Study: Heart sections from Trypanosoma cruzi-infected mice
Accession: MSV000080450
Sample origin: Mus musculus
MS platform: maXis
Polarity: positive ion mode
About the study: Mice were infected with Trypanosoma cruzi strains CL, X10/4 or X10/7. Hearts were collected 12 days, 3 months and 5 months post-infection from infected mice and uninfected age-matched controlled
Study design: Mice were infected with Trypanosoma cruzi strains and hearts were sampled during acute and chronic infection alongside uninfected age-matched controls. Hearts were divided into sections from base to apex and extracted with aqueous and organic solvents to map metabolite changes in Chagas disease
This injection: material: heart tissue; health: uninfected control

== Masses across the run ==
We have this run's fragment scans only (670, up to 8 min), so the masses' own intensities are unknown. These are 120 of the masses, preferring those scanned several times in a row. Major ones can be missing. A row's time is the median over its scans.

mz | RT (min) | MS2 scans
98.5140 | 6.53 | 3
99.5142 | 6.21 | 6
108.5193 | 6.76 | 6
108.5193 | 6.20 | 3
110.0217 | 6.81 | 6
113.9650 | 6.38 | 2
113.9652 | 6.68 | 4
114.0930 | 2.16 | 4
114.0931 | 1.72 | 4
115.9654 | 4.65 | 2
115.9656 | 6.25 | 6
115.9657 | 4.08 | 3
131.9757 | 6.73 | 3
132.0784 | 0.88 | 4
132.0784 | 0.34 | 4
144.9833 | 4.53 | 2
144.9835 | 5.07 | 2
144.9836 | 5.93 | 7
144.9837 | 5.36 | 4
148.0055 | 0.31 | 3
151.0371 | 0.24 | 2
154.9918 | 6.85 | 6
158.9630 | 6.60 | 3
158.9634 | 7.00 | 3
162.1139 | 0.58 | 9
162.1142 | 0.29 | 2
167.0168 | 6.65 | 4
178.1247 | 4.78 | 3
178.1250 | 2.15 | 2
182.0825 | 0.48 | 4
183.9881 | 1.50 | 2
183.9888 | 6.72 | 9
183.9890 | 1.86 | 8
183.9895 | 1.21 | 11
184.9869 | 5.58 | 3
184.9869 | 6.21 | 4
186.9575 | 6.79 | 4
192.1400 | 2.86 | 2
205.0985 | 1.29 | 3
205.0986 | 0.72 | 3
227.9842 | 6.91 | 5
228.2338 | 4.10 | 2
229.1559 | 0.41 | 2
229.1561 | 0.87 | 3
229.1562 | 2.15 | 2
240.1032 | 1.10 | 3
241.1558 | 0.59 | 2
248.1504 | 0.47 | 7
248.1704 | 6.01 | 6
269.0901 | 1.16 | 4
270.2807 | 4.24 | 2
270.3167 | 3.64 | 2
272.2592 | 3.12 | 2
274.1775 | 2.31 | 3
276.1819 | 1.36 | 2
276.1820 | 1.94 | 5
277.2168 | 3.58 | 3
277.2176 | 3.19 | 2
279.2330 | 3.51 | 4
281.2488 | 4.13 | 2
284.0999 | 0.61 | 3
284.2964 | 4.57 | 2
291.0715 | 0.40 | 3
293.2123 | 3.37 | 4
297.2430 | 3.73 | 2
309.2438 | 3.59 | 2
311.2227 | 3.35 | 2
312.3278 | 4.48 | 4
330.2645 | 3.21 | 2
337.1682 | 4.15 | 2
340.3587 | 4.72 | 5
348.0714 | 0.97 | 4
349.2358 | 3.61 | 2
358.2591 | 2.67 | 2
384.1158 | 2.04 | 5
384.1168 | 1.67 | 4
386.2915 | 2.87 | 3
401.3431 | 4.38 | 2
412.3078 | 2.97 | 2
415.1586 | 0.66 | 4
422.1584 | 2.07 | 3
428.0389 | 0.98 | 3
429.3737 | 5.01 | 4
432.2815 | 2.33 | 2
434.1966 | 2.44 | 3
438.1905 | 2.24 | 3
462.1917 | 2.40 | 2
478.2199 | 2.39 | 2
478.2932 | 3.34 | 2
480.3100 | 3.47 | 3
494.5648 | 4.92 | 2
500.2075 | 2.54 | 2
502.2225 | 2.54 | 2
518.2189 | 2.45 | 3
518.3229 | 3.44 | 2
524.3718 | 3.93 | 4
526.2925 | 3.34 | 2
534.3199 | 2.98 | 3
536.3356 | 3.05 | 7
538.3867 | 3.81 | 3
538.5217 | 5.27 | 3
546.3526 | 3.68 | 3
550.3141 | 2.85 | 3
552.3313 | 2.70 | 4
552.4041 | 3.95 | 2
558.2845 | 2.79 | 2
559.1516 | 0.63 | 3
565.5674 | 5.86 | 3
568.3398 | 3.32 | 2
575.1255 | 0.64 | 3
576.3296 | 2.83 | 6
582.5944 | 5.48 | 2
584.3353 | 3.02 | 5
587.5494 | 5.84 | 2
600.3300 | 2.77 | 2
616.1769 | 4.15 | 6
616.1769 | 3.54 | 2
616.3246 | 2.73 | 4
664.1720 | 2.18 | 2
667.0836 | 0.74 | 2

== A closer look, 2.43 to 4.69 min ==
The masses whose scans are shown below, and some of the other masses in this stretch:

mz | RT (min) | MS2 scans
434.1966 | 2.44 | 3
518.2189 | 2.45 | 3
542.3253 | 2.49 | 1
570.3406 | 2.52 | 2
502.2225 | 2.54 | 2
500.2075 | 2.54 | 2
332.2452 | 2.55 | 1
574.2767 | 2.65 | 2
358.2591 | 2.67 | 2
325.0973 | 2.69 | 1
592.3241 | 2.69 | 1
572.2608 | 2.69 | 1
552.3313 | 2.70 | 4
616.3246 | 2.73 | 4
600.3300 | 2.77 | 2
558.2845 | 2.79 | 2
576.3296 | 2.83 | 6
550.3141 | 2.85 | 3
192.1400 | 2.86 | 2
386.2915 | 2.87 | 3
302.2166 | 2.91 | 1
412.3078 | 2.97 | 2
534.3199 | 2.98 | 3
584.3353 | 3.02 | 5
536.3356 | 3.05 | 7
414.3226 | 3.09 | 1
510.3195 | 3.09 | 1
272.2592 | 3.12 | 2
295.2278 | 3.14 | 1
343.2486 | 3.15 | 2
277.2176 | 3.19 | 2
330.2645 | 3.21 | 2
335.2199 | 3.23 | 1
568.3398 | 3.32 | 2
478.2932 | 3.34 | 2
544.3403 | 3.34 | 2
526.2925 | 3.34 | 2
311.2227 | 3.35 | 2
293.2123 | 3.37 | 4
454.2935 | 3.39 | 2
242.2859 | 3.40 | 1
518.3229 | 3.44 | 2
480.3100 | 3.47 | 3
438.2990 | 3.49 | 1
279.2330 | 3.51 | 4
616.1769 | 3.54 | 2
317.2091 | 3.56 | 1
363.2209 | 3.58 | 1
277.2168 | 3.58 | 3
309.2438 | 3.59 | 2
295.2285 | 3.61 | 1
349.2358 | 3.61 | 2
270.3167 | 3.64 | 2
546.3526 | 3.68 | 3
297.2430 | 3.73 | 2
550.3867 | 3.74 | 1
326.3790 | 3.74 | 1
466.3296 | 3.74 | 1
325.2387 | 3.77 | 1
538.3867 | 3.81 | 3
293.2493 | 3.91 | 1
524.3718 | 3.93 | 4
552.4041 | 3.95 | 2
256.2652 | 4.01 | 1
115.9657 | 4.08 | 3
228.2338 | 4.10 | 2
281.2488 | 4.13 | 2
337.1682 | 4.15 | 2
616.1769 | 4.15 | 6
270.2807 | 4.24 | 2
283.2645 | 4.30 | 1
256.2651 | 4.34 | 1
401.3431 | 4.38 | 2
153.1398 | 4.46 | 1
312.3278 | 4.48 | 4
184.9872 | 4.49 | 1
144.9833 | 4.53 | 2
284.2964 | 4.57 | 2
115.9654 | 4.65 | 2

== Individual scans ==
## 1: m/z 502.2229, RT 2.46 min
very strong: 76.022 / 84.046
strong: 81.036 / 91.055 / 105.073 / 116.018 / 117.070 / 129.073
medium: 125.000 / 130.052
The ion is C22H36N3O8S+.

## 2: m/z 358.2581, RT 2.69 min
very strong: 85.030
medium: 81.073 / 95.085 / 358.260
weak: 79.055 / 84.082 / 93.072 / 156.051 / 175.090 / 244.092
The ion is C19H36NO5+.

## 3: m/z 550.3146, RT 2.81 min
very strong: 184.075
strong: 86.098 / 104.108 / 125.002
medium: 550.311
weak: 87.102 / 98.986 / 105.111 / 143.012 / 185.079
The ion is C26H49NO9P+.

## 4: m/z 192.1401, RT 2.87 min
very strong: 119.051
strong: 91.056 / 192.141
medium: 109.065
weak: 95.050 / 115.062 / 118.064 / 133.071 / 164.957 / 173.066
Assigned product ions: 119.051 C8H7O+, 91.056 C7H7+. The ion is C12H18NO+.

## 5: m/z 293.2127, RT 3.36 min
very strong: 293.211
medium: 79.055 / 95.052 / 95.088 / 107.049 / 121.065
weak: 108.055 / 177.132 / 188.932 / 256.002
Best ion formula, uncertain: C18H29O3+.

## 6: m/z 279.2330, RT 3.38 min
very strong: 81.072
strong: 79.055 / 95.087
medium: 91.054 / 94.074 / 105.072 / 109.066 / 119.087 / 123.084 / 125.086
Fragments: 109.066 C7H9O+, 95.087 C7H11+, 81.072 C6H9+, 79.055 C6H7+. The ion is C18H31O2+.

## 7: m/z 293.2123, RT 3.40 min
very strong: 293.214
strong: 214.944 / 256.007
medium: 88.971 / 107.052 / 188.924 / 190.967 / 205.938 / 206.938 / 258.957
Best ion formula, uncertain: C18H29O3+. A better scan would help confirm this. Some main peaks are unassigned, so the spectrum may be mixed.

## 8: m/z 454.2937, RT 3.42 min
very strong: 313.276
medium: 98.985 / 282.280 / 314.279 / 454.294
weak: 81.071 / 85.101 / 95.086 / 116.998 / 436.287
Likely the lipid LPE 16:0 (C21H44NO7P, [M+H]+).

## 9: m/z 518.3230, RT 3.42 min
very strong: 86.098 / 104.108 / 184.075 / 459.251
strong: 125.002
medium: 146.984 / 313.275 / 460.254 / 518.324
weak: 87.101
Likely the lipid LPC 16:0 (C24H50NO7P, [M+Na]+).

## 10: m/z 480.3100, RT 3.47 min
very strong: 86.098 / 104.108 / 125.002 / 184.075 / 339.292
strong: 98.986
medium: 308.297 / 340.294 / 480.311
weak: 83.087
The ion is C23H47NO7P+.

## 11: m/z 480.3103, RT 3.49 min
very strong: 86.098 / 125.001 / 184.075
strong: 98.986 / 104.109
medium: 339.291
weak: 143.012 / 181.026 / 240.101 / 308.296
The ion is C23H47NO7P+.

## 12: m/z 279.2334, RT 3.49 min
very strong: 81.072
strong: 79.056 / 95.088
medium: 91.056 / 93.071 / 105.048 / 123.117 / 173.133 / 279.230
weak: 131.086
Fragments: 95.088 C7H11+, 81.072 C6H9+. The ion is C18H31O2+.

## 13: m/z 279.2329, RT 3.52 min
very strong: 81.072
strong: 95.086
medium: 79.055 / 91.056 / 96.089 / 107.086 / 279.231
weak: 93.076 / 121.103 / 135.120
Fragments: 95.086 C7H11+, 81.072 C6H9+. The ion is C18H31O2+.

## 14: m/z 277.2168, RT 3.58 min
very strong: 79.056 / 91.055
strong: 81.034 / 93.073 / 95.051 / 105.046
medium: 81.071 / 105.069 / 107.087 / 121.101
The ion is C18H29O2+.

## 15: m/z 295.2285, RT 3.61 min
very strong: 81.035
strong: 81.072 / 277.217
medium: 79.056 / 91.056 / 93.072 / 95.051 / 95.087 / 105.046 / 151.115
Tentatively the lipid FA 18:3;O (C18H30O3, [M+H]+).

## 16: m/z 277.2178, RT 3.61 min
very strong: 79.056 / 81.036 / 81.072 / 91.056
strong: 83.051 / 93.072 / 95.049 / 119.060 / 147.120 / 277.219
Elutes with scan 15, and the two masses fit one molecule, C18H30O3, as [M+H]+ there and [M+H-H2O]+ here. So this ion is probably C18H29O2+.

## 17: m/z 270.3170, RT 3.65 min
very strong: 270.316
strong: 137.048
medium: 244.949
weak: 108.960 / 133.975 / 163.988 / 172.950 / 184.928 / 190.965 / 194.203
Best ion formula, uncertain: C18H40N+. A better scan would help confirm this.

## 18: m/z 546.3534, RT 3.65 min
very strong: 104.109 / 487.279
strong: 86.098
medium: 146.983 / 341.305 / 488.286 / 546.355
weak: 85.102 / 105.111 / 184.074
C26H54NNaO7P+; most likely C26H54NO7P as [M+Na]+. No structure assigned. A better scan would help confirm this.

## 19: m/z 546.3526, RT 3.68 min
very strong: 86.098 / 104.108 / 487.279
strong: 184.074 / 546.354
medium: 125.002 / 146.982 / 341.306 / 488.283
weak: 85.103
Tentatively the lipid LPC 18:0 (C26H54NO7P, [M+Na]+).

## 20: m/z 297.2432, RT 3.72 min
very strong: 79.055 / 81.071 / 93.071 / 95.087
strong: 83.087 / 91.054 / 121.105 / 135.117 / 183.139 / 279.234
The ion is C18H33O3+.

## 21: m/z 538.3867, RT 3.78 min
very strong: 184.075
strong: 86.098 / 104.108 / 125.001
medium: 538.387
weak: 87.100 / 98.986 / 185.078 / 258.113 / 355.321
Tentatively the lipid LPC 19:0 (C27H56NO7P, [M+H]+).

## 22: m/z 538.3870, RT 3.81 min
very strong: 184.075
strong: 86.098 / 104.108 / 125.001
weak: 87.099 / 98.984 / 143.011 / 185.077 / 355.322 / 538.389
Tentatively the lipid LPC 19:0 (C27H56NO7P, [M+H]+).

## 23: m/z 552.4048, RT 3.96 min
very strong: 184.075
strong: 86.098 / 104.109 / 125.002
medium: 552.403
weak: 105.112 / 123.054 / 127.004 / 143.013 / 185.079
Tentatively the lipid LPC 20:0 (C28H58NO7P, [M+H]+).

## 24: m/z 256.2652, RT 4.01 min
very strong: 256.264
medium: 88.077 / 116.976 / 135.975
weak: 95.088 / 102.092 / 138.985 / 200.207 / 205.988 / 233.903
The ion is C16H34NO+. A better scan would help confirm this.

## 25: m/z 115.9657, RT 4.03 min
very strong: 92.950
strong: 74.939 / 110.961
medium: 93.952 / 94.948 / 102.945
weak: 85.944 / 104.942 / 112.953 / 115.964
Reads as inorganic or metal-containing ion.

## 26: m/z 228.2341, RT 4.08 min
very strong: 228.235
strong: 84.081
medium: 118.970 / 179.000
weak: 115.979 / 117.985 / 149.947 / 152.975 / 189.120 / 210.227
Best ion formula, uncertain: C14H30NO+. A better scan would help confirm this.

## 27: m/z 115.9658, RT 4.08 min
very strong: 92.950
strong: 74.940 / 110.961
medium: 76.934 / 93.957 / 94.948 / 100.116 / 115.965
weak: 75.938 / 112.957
Reads as inorganic or metal-containing ion.

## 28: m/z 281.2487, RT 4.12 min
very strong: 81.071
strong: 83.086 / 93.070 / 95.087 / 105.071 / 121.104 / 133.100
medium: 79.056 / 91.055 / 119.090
The ion is C18H33O2+. A better scan would help confirm this.

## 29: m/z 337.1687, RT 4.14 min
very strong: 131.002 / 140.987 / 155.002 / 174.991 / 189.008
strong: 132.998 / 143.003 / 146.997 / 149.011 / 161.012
Reads as metal adduct ion. A better scan would help confirm this.

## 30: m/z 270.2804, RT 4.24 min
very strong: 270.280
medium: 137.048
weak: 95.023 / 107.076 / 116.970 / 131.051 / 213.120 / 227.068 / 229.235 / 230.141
Best ion formula, uncertain: C17H36NO+. A better scan would help confirm this.

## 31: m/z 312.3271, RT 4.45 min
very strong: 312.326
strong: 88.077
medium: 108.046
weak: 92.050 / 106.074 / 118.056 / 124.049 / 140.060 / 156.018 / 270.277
Best ion formula, uncertain: C20H42NO+.

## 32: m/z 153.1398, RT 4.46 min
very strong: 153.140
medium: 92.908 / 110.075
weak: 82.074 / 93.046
Best ion formula, uncertain: C9H17N2+. A better scan would help confirm this.

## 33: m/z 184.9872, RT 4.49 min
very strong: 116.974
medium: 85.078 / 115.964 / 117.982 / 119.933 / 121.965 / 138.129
Reads as inorganic or metal-containing ion. A better scan would help confirm this.

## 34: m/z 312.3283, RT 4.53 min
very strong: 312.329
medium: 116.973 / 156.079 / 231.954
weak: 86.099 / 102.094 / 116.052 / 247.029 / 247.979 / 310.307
Best ion formula, uncertain: C20H42NO+. A better scan would help confirm this.

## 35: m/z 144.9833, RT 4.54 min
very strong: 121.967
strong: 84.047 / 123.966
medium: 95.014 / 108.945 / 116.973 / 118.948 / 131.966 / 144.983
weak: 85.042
Best ion formula, uncertain: C5H2N2NaS+. Some main peaks are unassigned, so the spectrum may be mixed.

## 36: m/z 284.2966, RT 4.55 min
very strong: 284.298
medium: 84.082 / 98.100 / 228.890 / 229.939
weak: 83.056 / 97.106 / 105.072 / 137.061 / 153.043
Best ion formula, uncertain: C18H38NO+. A better scan would help confirm this.

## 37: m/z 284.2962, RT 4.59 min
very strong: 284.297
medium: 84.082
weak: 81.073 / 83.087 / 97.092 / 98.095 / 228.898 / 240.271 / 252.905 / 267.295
Peaks explained: 240.271 C16H34N+, 84.082 C5H10N+, 83.087 C6H11+. Best ion formula, uncertain: C18H38NO+.

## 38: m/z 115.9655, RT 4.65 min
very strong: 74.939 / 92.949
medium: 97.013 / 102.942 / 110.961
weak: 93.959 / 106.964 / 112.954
Reads as inorganic or metal-containing ion.

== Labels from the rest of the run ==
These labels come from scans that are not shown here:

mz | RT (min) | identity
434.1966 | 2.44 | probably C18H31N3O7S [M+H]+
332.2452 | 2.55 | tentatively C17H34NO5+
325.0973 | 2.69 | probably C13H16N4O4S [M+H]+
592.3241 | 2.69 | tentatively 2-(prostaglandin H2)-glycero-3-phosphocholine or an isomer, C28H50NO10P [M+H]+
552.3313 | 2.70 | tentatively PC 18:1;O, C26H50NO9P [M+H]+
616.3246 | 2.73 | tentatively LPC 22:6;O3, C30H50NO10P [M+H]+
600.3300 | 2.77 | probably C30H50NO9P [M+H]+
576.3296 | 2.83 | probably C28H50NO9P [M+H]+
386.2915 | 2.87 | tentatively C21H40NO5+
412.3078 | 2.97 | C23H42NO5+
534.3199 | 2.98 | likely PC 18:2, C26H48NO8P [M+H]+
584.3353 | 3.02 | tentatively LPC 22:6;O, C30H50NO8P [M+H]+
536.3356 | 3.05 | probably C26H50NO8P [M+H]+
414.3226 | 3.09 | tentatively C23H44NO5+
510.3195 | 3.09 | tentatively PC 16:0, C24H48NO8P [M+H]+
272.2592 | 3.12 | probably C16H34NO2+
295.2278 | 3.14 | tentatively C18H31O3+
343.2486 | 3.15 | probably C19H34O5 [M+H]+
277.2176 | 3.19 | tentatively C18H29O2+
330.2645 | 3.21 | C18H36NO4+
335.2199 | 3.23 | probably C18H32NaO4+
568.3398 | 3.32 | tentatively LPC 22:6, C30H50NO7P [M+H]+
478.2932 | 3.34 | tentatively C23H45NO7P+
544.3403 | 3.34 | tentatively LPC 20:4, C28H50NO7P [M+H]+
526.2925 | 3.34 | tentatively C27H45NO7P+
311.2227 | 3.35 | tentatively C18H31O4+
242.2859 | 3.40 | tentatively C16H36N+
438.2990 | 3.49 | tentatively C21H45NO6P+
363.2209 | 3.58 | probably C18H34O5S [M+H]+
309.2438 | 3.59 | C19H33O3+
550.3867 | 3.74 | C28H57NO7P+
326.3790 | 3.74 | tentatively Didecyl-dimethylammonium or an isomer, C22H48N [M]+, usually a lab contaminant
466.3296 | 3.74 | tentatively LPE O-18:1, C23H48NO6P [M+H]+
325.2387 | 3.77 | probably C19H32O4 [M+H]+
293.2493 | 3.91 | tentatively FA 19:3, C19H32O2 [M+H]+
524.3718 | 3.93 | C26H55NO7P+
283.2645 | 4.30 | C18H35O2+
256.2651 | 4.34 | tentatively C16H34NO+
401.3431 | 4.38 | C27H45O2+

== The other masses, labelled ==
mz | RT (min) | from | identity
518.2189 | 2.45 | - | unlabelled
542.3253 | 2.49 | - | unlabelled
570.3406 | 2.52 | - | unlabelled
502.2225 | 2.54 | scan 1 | C22H36N3O8S+
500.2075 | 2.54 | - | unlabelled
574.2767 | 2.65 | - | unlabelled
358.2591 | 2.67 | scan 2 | C19H36NO5+
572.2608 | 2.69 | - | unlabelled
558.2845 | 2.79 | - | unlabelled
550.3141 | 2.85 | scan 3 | C26H49NO9P+
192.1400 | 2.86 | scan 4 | C12H18NO+
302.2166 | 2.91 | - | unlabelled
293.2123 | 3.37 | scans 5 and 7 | tentatively C18H29O3+
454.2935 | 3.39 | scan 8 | likely LPE 16:0, C21H44NO7P [M+H]+
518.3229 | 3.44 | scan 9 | likely LPC 16:0, C24H50NO7P [M+Na]+
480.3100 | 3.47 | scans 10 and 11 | C23H47NO7P+
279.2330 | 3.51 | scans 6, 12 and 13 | C18H31O2+
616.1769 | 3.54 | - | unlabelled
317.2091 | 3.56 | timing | probably [M+Na]+ of the molecule that gives 295.2285 (tentatively FA 18:3;O)
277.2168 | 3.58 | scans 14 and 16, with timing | probably [M+H-H2O]+ of the molecule that gives 295.2285 (tentatively FA 18:3;O)
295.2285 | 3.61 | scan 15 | tentatively FA 18:3;O, C18H30O3 [M+H]+
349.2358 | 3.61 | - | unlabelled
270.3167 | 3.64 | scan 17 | tentatively C18H40N+
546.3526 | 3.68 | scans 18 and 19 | tentatively LPC 18:0, C26H54NO7P [M+Na]+
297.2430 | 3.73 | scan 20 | C18H33O3+
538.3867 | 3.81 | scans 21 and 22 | tentatively LPC 19:0, C27H56NO7P [M+H]+
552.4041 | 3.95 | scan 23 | tentatively LPC 20:0, C28H58NO7P [M+H]+
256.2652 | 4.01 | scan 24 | probably C16H34NO+
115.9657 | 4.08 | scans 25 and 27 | probably an inorganic or metal-containing ion
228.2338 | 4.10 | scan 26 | tentatively C14H30NO+
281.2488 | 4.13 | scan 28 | probably C18H33O2+
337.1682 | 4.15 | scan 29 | probably a metal adduct ion
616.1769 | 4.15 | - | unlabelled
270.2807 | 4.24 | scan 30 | tentatively C17H36NO+
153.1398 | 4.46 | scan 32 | tentatively C9H17N2+
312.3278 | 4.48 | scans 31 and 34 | tentatively C20H42NO+
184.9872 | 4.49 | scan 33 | probably an inorganic or metal-containing ion
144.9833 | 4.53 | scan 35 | tentatively C5H2N2NaS+ (the spectrum may be mixed)
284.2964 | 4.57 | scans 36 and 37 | tentatively C18H38NO+
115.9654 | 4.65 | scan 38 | probably an inorganic or metal-containing ion

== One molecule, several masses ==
- At 3.61 min, 3 masses probably come from one molecule, tentatively FA 18:3;O (C18H30O3): 295.2285 [M+H]+, 317.2091 [M+Na]+ and 277.2168 [M+H-H2O]+.